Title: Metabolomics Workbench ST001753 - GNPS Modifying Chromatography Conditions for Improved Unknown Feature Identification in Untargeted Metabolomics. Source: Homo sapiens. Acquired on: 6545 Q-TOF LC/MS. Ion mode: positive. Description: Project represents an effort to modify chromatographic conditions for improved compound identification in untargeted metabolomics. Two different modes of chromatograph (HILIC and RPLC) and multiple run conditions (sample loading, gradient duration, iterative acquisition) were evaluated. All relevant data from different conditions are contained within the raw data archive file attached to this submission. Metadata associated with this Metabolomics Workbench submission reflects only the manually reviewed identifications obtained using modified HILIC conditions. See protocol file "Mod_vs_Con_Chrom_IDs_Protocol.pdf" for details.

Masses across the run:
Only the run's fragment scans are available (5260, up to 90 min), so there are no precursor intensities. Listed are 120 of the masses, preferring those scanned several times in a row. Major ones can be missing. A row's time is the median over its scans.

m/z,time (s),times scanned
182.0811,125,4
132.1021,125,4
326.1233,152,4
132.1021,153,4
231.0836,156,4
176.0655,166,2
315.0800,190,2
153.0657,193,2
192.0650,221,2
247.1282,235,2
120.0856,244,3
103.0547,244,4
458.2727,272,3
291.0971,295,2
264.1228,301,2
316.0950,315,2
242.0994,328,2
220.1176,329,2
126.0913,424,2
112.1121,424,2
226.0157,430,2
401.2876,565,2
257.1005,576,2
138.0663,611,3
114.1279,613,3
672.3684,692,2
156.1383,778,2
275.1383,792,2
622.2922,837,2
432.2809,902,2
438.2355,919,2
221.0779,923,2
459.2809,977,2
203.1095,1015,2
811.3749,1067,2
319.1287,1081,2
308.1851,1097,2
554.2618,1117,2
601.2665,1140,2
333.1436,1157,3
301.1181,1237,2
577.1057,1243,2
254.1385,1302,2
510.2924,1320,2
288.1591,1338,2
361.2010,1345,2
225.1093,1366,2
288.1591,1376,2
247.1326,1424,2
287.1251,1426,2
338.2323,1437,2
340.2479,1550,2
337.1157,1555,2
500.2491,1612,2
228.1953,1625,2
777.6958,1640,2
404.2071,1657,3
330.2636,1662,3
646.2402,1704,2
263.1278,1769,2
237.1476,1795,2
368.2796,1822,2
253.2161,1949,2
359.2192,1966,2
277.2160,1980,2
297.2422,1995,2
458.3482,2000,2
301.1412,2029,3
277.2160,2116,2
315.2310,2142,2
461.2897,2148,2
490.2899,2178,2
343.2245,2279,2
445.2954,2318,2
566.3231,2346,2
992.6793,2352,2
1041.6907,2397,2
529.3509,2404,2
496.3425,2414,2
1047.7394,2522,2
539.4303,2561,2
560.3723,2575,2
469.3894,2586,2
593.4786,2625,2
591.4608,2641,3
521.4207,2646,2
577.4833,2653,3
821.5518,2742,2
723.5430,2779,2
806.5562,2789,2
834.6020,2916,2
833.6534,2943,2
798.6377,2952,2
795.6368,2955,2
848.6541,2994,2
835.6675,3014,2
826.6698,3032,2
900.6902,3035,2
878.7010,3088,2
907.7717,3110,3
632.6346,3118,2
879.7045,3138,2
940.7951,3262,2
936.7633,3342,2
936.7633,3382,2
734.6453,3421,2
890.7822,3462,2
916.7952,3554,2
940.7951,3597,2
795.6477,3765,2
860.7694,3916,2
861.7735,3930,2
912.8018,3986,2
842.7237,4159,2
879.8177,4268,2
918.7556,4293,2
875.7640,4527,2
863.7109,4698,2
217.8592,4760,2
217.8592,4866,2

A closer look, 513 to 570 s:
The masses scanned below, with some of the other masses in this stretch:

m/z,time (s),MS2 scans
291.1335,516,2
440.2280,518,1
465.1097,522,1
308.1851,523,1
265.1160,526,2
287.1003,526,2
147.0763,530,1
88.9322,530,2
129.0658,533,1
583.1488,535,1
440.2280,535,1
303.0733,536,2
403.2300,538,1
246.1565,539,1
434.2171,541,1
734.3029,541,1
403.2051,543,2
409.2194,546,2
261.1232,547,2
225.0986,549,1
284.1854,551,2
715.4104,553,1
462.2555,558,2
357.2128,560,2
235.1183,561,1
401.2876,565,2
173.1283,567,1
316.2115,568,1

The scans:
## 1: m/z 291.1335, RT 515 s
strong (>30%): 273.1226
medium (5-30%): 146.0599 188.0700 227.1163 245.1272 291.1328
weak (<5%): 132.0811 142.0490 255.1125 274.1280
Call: Ion C15H19N2O4+, likely [M+H]+ of C15H18N2O4; structure open.
Annotated peaks:
  146.0599 C9H8NO+
  188.0700 C11H10NO2+
  227.1163 C14H15N2O+ (CH2O2 + H2O lost)
  245.1272 C14H17N2O2+ (CH2O2 lost)
  273.1226 C15H17N2O3+ (H2O lost)
  291.1328 precursor

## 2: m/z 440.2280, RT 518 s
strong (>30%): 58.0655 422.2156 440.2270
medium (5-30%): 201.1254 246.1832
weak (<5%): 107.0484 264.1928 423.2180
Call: [M+H]+ of C22H33NO8; a weak lead is CN(C)CC(c1ccc(OC2OC(C(=O)O)C(O)C(O)C2O)cc1)C1(O)CCCCC1 or something close to it. Likely class: Organooxygen compounds.
Annotated peaks:
  58.0655 C3H8N+
  422.2156 C22H32NO7+ (H2O lost)
  440.2270 precursor

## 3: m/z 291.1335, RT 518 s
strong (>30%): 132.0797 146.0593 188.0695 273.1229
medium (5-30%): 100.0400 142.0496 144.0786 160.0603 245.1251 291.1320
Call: [M+H]+ of C15H18N2O4; a weak lead is O=C(O)CCCNC(Cc1c[nH]c2ccccc12)C(=O)O or something close to it.
Annotated peaks:
  100.0400 C4H6NO2+
  132.0797 C9H10N+
  142.0496 C6H8NO3+
  146.0593 C9H8NO+
  160.0603 C6H10NO4+
  188.0695 C11H10NO2+
  273.1229 C15H17N2O3+ (H2O lost)
  291.1320 precursor

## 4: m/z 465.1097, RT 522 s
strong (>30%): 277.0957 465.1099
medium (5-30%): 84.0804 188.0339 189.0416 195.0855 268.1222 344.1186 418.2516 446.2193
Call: Small ions: 84.0804 C5H10N+. No formula scored well. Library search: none.

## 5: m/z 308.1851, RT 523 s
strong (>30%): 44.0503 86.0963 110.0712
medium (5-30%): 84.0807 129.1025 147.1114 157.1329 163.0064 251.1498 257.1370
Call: Small ions: 129.1025 C6H13N2O+, 86.0963 C5H12N+, 84.0807 C5H10N+. Commonly read as 86.0963 (leucine or isoleucine immonium), though other structures fit. No formula scored well. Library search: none.

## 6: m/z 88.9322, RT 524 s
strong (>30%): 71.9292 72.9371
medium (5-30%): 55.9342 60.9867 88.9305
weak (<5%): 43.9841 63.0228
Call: Reads as inorganic or metal-containing ion.

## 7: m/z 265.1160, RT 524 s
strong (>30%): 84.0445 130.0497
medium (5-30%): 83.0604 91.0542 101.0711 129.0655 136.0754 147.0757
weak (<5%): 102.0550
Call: Small ions: 147.0757 C5H11N2O3+, 136.0754 C8H10NO+, 130.0497 C5H8NO3+, 129.0655 C5H9N2O2+, 101.0711 C4H9N2O+, 91.0542 C7H7+, 84.0445 C4H6NO+, 83.0604 C4H7N2+. Commonly read as 91.0542 (benzyl or tropylium), 84.0445 (glutamate or glutamine fragment), though other structures fit. Tentative formulas, best first: C11H18N2NaO4+, score 0.10. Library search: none.

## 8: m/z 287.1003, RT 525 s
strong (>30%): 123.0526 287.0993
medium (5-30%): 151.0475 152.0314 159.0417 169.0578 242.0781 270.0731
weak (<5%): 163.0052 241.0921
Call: C13H16N2O4, seen as [M+Na]+. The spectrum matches Phenylacetylglutamine, N=C(O)CCC(N=C(O)Cc1ccccc1)C(=O)O (MSI level 2). A positional isomer or stereoisomer could give the same spectrum.
Annotated peaks:
  123.0526 C4H8N2NaO+
  151.0475 C5H8N2NaO2+
  152.0314 C5H7NNaO3+
  169.0578 C5H10N2NaO3+
  270.0731 C13H13NNaO4+ (NH3 lost)
  287.0993 precursor

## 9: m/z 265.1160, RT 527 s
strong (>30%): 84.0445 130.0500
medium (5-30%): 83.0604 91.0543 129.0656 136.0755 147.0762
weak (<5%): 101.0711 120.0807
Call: Small ions: 147.0762 C5H11N2O3+, 136.0755 C8H10NO+, 130.0500 C5H8NO3+, 129.0656 C5H9N2O2+, 91.0543 C7H7+, 84.0445 C4H6NO+, 83.0604 C4H7N2+. Commonly read as 91.0543 (benzyl or tropylium), 84.0445 (glutamate or glutamine fragment), though other structures fit. Tentative formulas, best first: C11H18N2NaO4+, score 0.09. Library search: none.

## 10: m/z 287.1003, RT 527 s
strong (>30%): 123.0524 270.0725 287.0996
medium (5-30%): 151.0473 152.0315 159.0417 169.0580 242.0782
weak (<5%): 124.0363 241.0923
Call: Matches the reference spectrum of Phenylacetylglutamine. Formula C13H16N2O4, ion [M+Na]+, structure N=C(O)CCC(N=C(O)Cc1ccccc1)C(=O)O. (Carboxylic acids and derivatives).
Annotated peaks:
  123.0524 C4H8N2NaO+
  151.0473 C5H8N2NaO2+
  152.0315 C5H7NNaO3+
  169.0580 C5H10N2NaO3+
  270.0725 C13H13NNaO4+ (NH3 lost)
  287.0996 precursor

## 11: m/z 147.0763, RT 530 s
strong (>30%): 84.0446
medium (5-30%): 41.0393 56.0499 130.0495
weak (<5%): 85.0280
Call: Neutral formula C5H10N2O3 ([M+H]+); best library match Glutamine, SMILES N=C(O)CCC(N)C(=O)O. (Organic acids and derivatives / Carboxylic acids and derivatives).
Annotated peaks:
  41.0393 C3H5+
  56.0499 C3H6N+ (C2H5NO3 lost)
  84.0446 C4H6NO+ (CH5NO2 lost)
  85.0280 C4H5O2+ (CH6N2O lost)
  130.0495 C5H8NO3+ (NH3 lost)

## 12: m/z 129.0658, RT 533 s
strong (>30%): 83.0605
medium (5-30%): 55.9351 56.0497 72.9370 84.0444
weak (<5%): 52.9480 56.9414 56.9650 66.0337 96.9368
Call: Tentatively 2-Amino-4-cyanobutanoic acid, N#CCCC(N)C(=O)O (C5H8N2O2, [M+H]+). Likely class: Carboxylic acids and derivatives.
Chance of each structure for C5H8N2O2 [M+H]+:
  0.60 2-Amino-4-cyanobutanoic acid, N#CCCC(N)C(=O)O
  0.40 none of these
Annotated peaks:
  56.0497 C3H6N+ (C2H3NO2 lost)
  83.0605 C4H7N2+ (CH2O2 lost)
  84.0444 C4H6NO+ (CH3NO lost)

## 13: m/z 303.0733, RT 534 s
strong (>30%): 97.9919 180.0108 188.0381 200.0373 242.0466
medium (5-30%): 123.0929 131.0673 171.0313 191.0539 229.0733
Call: Losses from the precursor: C2H2O3 to 229.0733, C5H8O4 to 171.0313. No formula scored well. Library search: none.

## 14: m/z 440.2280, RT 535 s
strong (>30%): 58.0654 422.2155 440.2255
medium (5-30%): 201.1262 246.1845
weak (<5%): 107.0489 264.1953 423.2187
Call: [M+H]+ of C22H33NO8; a weak lead is CN(C)CC(c1ccc(OC2OC(C(=O)O)C(O)C(O)C2O)cc1)C1(O)CCCCC1 or something close to it. Likely class: Organooxygen compounds.
Annotated peaks:
  58.0654 C3H8N+
  201.1262 C14H17O+
  246.1845 C16H24NO+
  264.1953 C16H26NO2+
  422.2155 C22H32NO7+ (H2O lost)
  440.2255 precursor

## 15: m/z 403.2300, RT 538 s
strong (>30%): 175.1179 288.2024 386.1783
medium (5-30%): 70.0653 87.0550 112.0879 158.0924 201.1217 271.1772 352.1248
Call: Tentative composition C16H31N6O6+.
Chance of each structure for C16H30N6O6 [M+H]+:
  0.34 Asp-Ile-Arg, CCC(C)C(NC(=O)C(N)CC(=O)O)C(=O)NC(CCCN=C(N)N)C(=O)O
  0.04 aspartylleucylarginine, CC(C)CC(NC(=O)C(N)CC(=O)O)C(=O)NC(CCCN=C(N)N)C(=O)O
  0.04 glutamylvalylarginine, CC(C)C(NC(=O)C(N)CCC(=O)O)C(=O)NC(CCCN=C(N)N)C(=O)O
  0.04 leucylaspartylarginine, CC(C)CC(N)C(=O)NC(CC(=O)O)C(=O)NC(CCCN=C(N)N)C(=O)O
  0.54 none of these
Annotated peaks:
  70.0653 C4H8N+
  87.0550 C3H7N2O+
  158.0924 C6H12N3O2+
  175.1179 C6H15N4O2+
  288.2024 C12H26N5O3+

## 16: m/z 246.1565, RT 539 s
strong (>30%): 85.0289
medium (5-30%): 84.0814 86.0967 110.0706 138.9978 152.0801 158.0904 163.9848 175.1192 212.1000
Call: Small ions: 110.0706 C5H8N3+, 86.0967 C5H12N+. Commonly read as 110.0706 (histidine immonium), 86.0967 (leucine or isoleucine immonium), though other structures fit. No formula scored well. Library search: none.

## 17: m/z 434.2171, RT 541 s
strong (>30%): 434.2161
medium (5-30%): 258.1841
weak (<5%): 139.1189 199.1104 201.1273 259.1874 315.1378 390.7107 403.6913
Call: [M+H]+ of C23H31NO7; a weak lead is dextrorphan O-glucuronide, CN1CCC23CCCCC2C1Cc1ccc(OC2OC(C(=O)O)C(O)C(O)C2O)cc13 or something close to it. Likely class: Morphinans.
Annotated peaks:
  258.1841 C17H24NO+
  434.2161 precursor

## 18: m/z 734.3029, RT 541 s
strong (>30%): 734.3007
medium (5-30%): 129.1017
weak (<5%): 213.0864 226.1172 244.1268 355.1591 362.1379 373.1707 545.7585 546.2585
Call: Ion C29H48N7O13S+, likely [M+H]+ of C29H47N7O13S; structure open.
Annotated peaks:
  129.1017 C6H13N2O+
  213.0864 C9H13N2O4+
  226.1172 C10H16N3O3+
  734.3007 precursor

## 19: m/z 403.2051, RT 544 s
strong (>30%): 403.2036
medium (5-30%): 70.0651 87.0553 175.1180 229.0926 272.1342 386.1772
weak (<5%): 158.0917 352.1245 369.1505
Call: [M+H]+ of C14H26N8O6; a weak lead is Asn-Asn-Arg, NC(=O)CC(N)C(=O)NC(CC(N)=O)C(=O)NC(CCCN=C(N)N)C(=O)O or something close to it. Likely class: Polypeptides.
Annotated peaks:
  70.0651 C4H8N+
  87.0553 C3H7N2O+
  158.0917 C6H12N3O2+
  175.1180 C6H15N4O2+
  229.0926 C8H13N4O4+
  272.1342 C10H18N5O4+
  386.1772 C14H24N7O6+ (NH3 lost)
  403.2036 precursor

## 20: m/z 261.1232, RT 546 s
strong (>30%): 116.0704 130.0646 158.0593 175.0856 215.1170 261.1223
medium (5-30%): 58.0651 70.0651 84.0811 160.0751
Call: Composition C14H17N2O3+; not identified further. Likely class: Carboxylic acids and derivatives.
Annotated peaks:
  58.0651 C3H8N+
  70.0651 C4H8N+
  84.0811 C5H10N+
  116.0704 C5H10NO2+
  130.0646 C9H8N+
  158.0593 C10H8NO+
  160.0751 C10H10NO+
  175.0856 C10H11N2O+ (C4H6O2 lost)
  215.1170 C13H15N2O+ (CH2O2 lost)
  261.1223 precursor

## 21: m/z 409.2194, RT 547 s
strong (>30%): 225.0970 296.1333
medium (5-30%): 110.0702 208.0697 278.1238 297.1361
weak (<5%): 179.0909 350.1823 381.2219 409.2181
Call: Tentative composition C18H29N6O5+.
Annotated peaks:
  110.0702 C5H8N3+
  225.0970 C9H13N4O3+
  278.1238 C12H16N5O3+
  296.1333 C12H18N5O4+
  381.2219 C17H29N6O4+ (CO lost)
  409.2181 precursor

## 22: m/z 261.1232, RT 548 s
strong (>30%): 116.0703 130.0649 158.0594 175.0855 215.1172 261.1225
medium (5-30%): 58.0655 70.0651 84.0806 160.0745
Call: Composition C14H17N2O3+; not identified further.
Annotated peaks:
  58.0655 C3H8N+
  70.0651 C4H8N+
  84.0806 C5H10N+
  116.0703 C5H10NO2+
  130.0649 C9H8N+
  158.0594 C10H8NO+
  160.0745 C10H10NO+
  175.0855 C10H11N2O+ (C4H6O2 lost)
  215.1172 C13H15N2O+ (CH2O2 lost)
  261.1225 precursor

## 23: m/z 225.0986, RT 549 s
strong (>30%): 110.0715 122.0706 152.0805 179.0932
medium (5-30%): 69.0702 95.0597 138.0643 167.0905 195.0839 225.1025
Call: Composition C9H13N4O3+; not identified further. Likely class: Carboxylic acids and derivatives.
Annotated peaks:
  69.0702 C5H9+
  95.0597 C5H7N2+
  110.0715 C5H8N3+
  122.0706 C6H8N3+
  179.0932 C8H11N4O+ (CH2O2 lost)

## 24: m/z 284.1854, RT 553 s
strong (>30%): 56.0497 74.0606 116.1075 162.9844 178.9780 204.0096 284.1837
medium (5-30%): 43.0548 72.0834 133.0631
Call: Composition C15H26NO4+; not identified further.

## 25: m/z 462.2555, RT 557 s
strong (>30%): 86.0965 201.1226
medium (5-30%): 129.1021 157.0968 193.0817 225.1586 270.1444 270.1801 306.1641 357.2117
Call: Ion C19H36N5O8+, likely [M+H]+ of C19H35N5O8; structure open.
Annotated peaks:
  86.0965 C5H12N+
  129.1021 C6H13N2O+
  157.0968 C7H13N2O2+
  193.0817 C6H13N2O5+
  201.1226 C9H17N2O3+
  225.1586 C12H21N2O2+
  270.1444 C12H20N3O4+
  270.1801 C13H24N3O3+
  306.1641 C12H24N3O6+
  357.2117 C16H29N4O5+

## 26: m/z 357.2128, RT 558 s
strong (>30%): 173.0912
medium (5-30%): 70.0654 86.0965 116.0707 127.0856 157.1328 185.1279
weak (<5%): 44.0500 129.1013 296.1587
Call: Ion C16H29N4O5+, likely [M+H]+ of C16H28N4O5; structure open. Likely class: Polypeptides.
Chance of each structure for C16H28N4O5 [M+H]+:
  0.10 CC(C)CC(NC(=O)C(C)N)C(=O)NCC(=O)N1CCCC1C(=O)O (in silico)
  0.90 none of these
Annotated peaks:
  70.0654 C4H8N+
  86.0965 C5H12N+
  116.0707 C5H10NO2+
  127.0856 C6H11N2O+
  157.1328 C8H17N2O+
  173.0912 C7H13N2O3+
  185.1279 C9H17N2O2+

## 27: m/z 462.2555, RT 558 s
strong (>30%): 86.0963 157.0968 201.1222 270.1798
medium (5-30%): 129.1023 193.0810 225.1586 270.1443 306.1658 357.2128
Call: Ion C19H36N5O8+, likely [M+H]+ of C19H35N5O8; structure open.
Annotated peaks:
  86.0963 C5H12N+
  129.1023 C6H13N2O+
  157.0968 C7H13N2O2+
  193.0810 C6H13N2O5+
  201.1222 C9H17N2O3+
  225.1586 C12H21N2O2+
  270.1443 C12H20N3O4+
  270.1798 C13H24N3O3+
  306.1658 C12H24N3O6+
  357.2128 C16H29N4O5+

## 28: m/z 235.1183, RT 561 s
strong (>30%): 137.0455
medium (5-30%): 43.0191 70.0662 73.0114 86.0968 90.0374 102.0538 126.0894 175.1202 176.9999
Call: Small ions: 137.0455 C5H5N4O+, 86.0968 C5H12N+. Commonly read as 86.0968 (leucine or isoleucine immonium), though other structures fit. Tentative formulas, best first: C11H15N4O2+, score 0.12. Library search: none.

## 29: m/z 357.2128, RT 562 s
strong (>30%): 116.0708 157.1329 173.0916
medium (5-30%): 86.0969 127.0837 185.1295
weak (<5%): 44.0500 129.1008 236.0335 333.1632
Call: Ion C16H29N4O5+, likely [M+H]+ of C16H28N4O5; structure open. Likely class: Polypeptides.
Chance of each structure for C16H28N4O5 [M+H]+:
  0.10 CC(C)CC(NC(=O)C(C)N)C(=O)NCC(=O)N1CCCC1C(=O)O (in silico)
  0.90 none of these
Annotated peaks:
  44.0500 C2H6N+
  86.0969 C5H12N+
  116.0708 C5H10NO2+
  157.1329 C8H17N2O+
  173.0916 C7H13N2O3+

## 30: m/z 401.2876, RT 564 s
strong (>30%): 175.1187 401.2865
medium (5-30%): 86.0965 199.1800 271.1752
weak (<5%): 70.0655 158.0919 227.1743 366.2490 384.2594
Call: [M+H]+ of C18H36N6O4: isoleucylleucylarginine, CCC(C)C(N)C(=O)NC(CC(C)C)C(=O)NC(CCCN=C(N)N)C(=O)O, or an isomer much like it. Likely class: Polypeptides.
Annotated peaks:
  70.0655 C4H8N+
  86.0965 C5H12N+
  158.0919 C6H12N3O2+
  175.1187 C6H15N4O2+
  199.1800 C11H23N2O+
  227.1743 C12H23N2O2+
  271.1752 C12H23N4O3+
  366.2490 C18H32N5O3+ (H2O + NH3 lost)
  384.2594 C18H34N5O4+ (NH3 lost)
  401.2865 precursor

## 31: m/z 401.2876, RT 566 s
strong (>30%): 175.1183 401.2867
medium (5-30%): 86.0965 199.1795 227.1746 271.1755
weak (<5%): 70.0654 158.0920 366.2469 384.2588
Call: [M+H]+ of C18H36N6O4: isoleucylleucylarginine, CCC(C)C(N)C(=O)NC(CC(C)C)C(=O)NC(CCCN=C(N)N)C(=O)O, or an isomer much like it. Likely class: Polypeptides.
Annotated peaks:
  70.0654 C4H8N+
  86.0965 C5H12N+
  158.0920 C6H12N3O2+
  175.1183 C6H15N4O2+
  199.1795 C11H23N2O+
  227.1746 C12H23N2O2+
  271.1755 C12H23N4O3+
  384.2588 C18H34N5O4+ (NH3 lost)
  401.2867 precursor

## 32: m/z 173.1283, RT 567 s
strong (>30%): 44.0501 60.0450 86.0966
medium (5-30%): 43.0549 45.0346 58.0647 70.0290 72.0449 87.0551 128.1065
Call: Composition C8H17N2O2+; not identified further.
Annotated peaks:
  43.0549 C3H7+
  44.0501 C2H6N+
  58.0647 C3H8N+
  60.0450 C2H6NO+
  70.0290 C3H4NO+
  72.0449 C3H6NO+
  86.0966 C5H12N+ (C3H5NO2 lost)
  87.0551 C3H7N2O+ (C5H10O lost)
  128.1065 C7H14NO+ (CH3NO lost)

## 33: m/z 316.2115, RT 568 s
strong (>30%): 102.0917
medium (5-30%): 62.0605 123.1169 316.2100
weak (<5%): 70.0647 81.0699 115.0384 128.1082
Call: Ion C16H30NO5+, likely [M+H]+ of C16H29NO5; structure open. Likely class: Fatty Acyls.
Chance of each structure for C16H29NO5 [M+H]+:
  0.11 COC(=O)CCC(=O)OCCN1C(C)(C)CC(O)CC1(C)C
  0.03 CC1(C)CC(OC(=O)CCCC(=O)O)CC(C)(C)N1CCO (in silico)
  0.03 COC(=O)CCC(=O)OC1CC(C)(C)N(CCO)C(C)(C)C1 (in silico)
  0.83 none of these
Annotated peaks:
  62.0605 C2H8NO+
  102.0917 C5H12NO+
  123.1169 C9H15+
  316.2100 precursor

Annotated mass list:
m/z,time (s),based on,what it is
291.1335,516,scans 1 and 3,"tentatively O=C(O)CCCNC(Cc1c[nH]c2ccccc12)C(=O)O or an isomer, C15H18N2O4 [M+H]+"
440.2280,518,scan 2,"tentatively CN(C)CC(c1ccc(OC2OC(C(=O)O)C(O)C(O)C2O)cc1)C1(O)CCCCC1 or an isomer, C22H33NO8 [M+H]+"
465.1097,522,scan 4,not assigned
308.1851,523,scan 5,not assigned
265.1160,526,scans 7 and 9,not assigned
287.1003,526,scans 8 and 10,"putatively Phenylacetylglutamine, C13H16N2O4 [M+Na]+"
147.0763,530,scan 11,"putatively Glutamine, C5H10N2O3 [M+H]+"
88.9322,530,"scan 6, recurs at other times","probably an inorganic or metal-containing ion (perhaps background, or a peak's tail)"
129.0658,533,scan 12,"tentatively 2-Amino-4-cyanobutanoic acid, C5H8N2O2 [M+H]+"
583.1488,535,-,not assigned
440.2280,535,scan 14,"tentatively CN(C)CC(c1ccc(OC2OC(C(=O)O)C(O)C(O)C2O)cc1)C1(O)CCCCC1 or an isomer, C22H33NO8 [M+H]+"
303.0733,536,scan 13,not assigned
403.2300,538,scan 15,tentatively C16H31N6O6+
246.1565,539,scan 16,not assigned
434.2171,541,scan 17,"tentatively dextrorphan O-glucuronide or an isomer, C23H31NO7 [M+H]+"
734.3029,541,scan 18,probably C29H47N7O13S [M+H]+
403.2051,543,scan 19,"tentatively Asn-Asn-Arg or an isomer, C14H26N8O6 [M+H]+"
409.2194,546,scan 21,tentatively C18H29N6O5+
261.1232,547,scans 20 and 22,C14H17N2O3+
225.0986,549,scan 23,C9H13N4O3+
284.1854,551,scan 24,probably C15H26NO4+
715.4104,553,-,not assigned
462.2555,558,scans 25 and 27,probably C19H35N5O8 [M+H]+
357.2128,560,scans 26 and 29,probably C16H28N4O5 [M+H]+
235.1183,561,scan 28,not assigned
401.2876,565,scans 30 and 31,"isoleucylleucylarginine or an isomer, C18H36N6O4 [M+H]+"
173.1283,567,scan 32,C8H17N2O2+
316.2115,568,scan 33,probably C16H29NO5 [M+H]+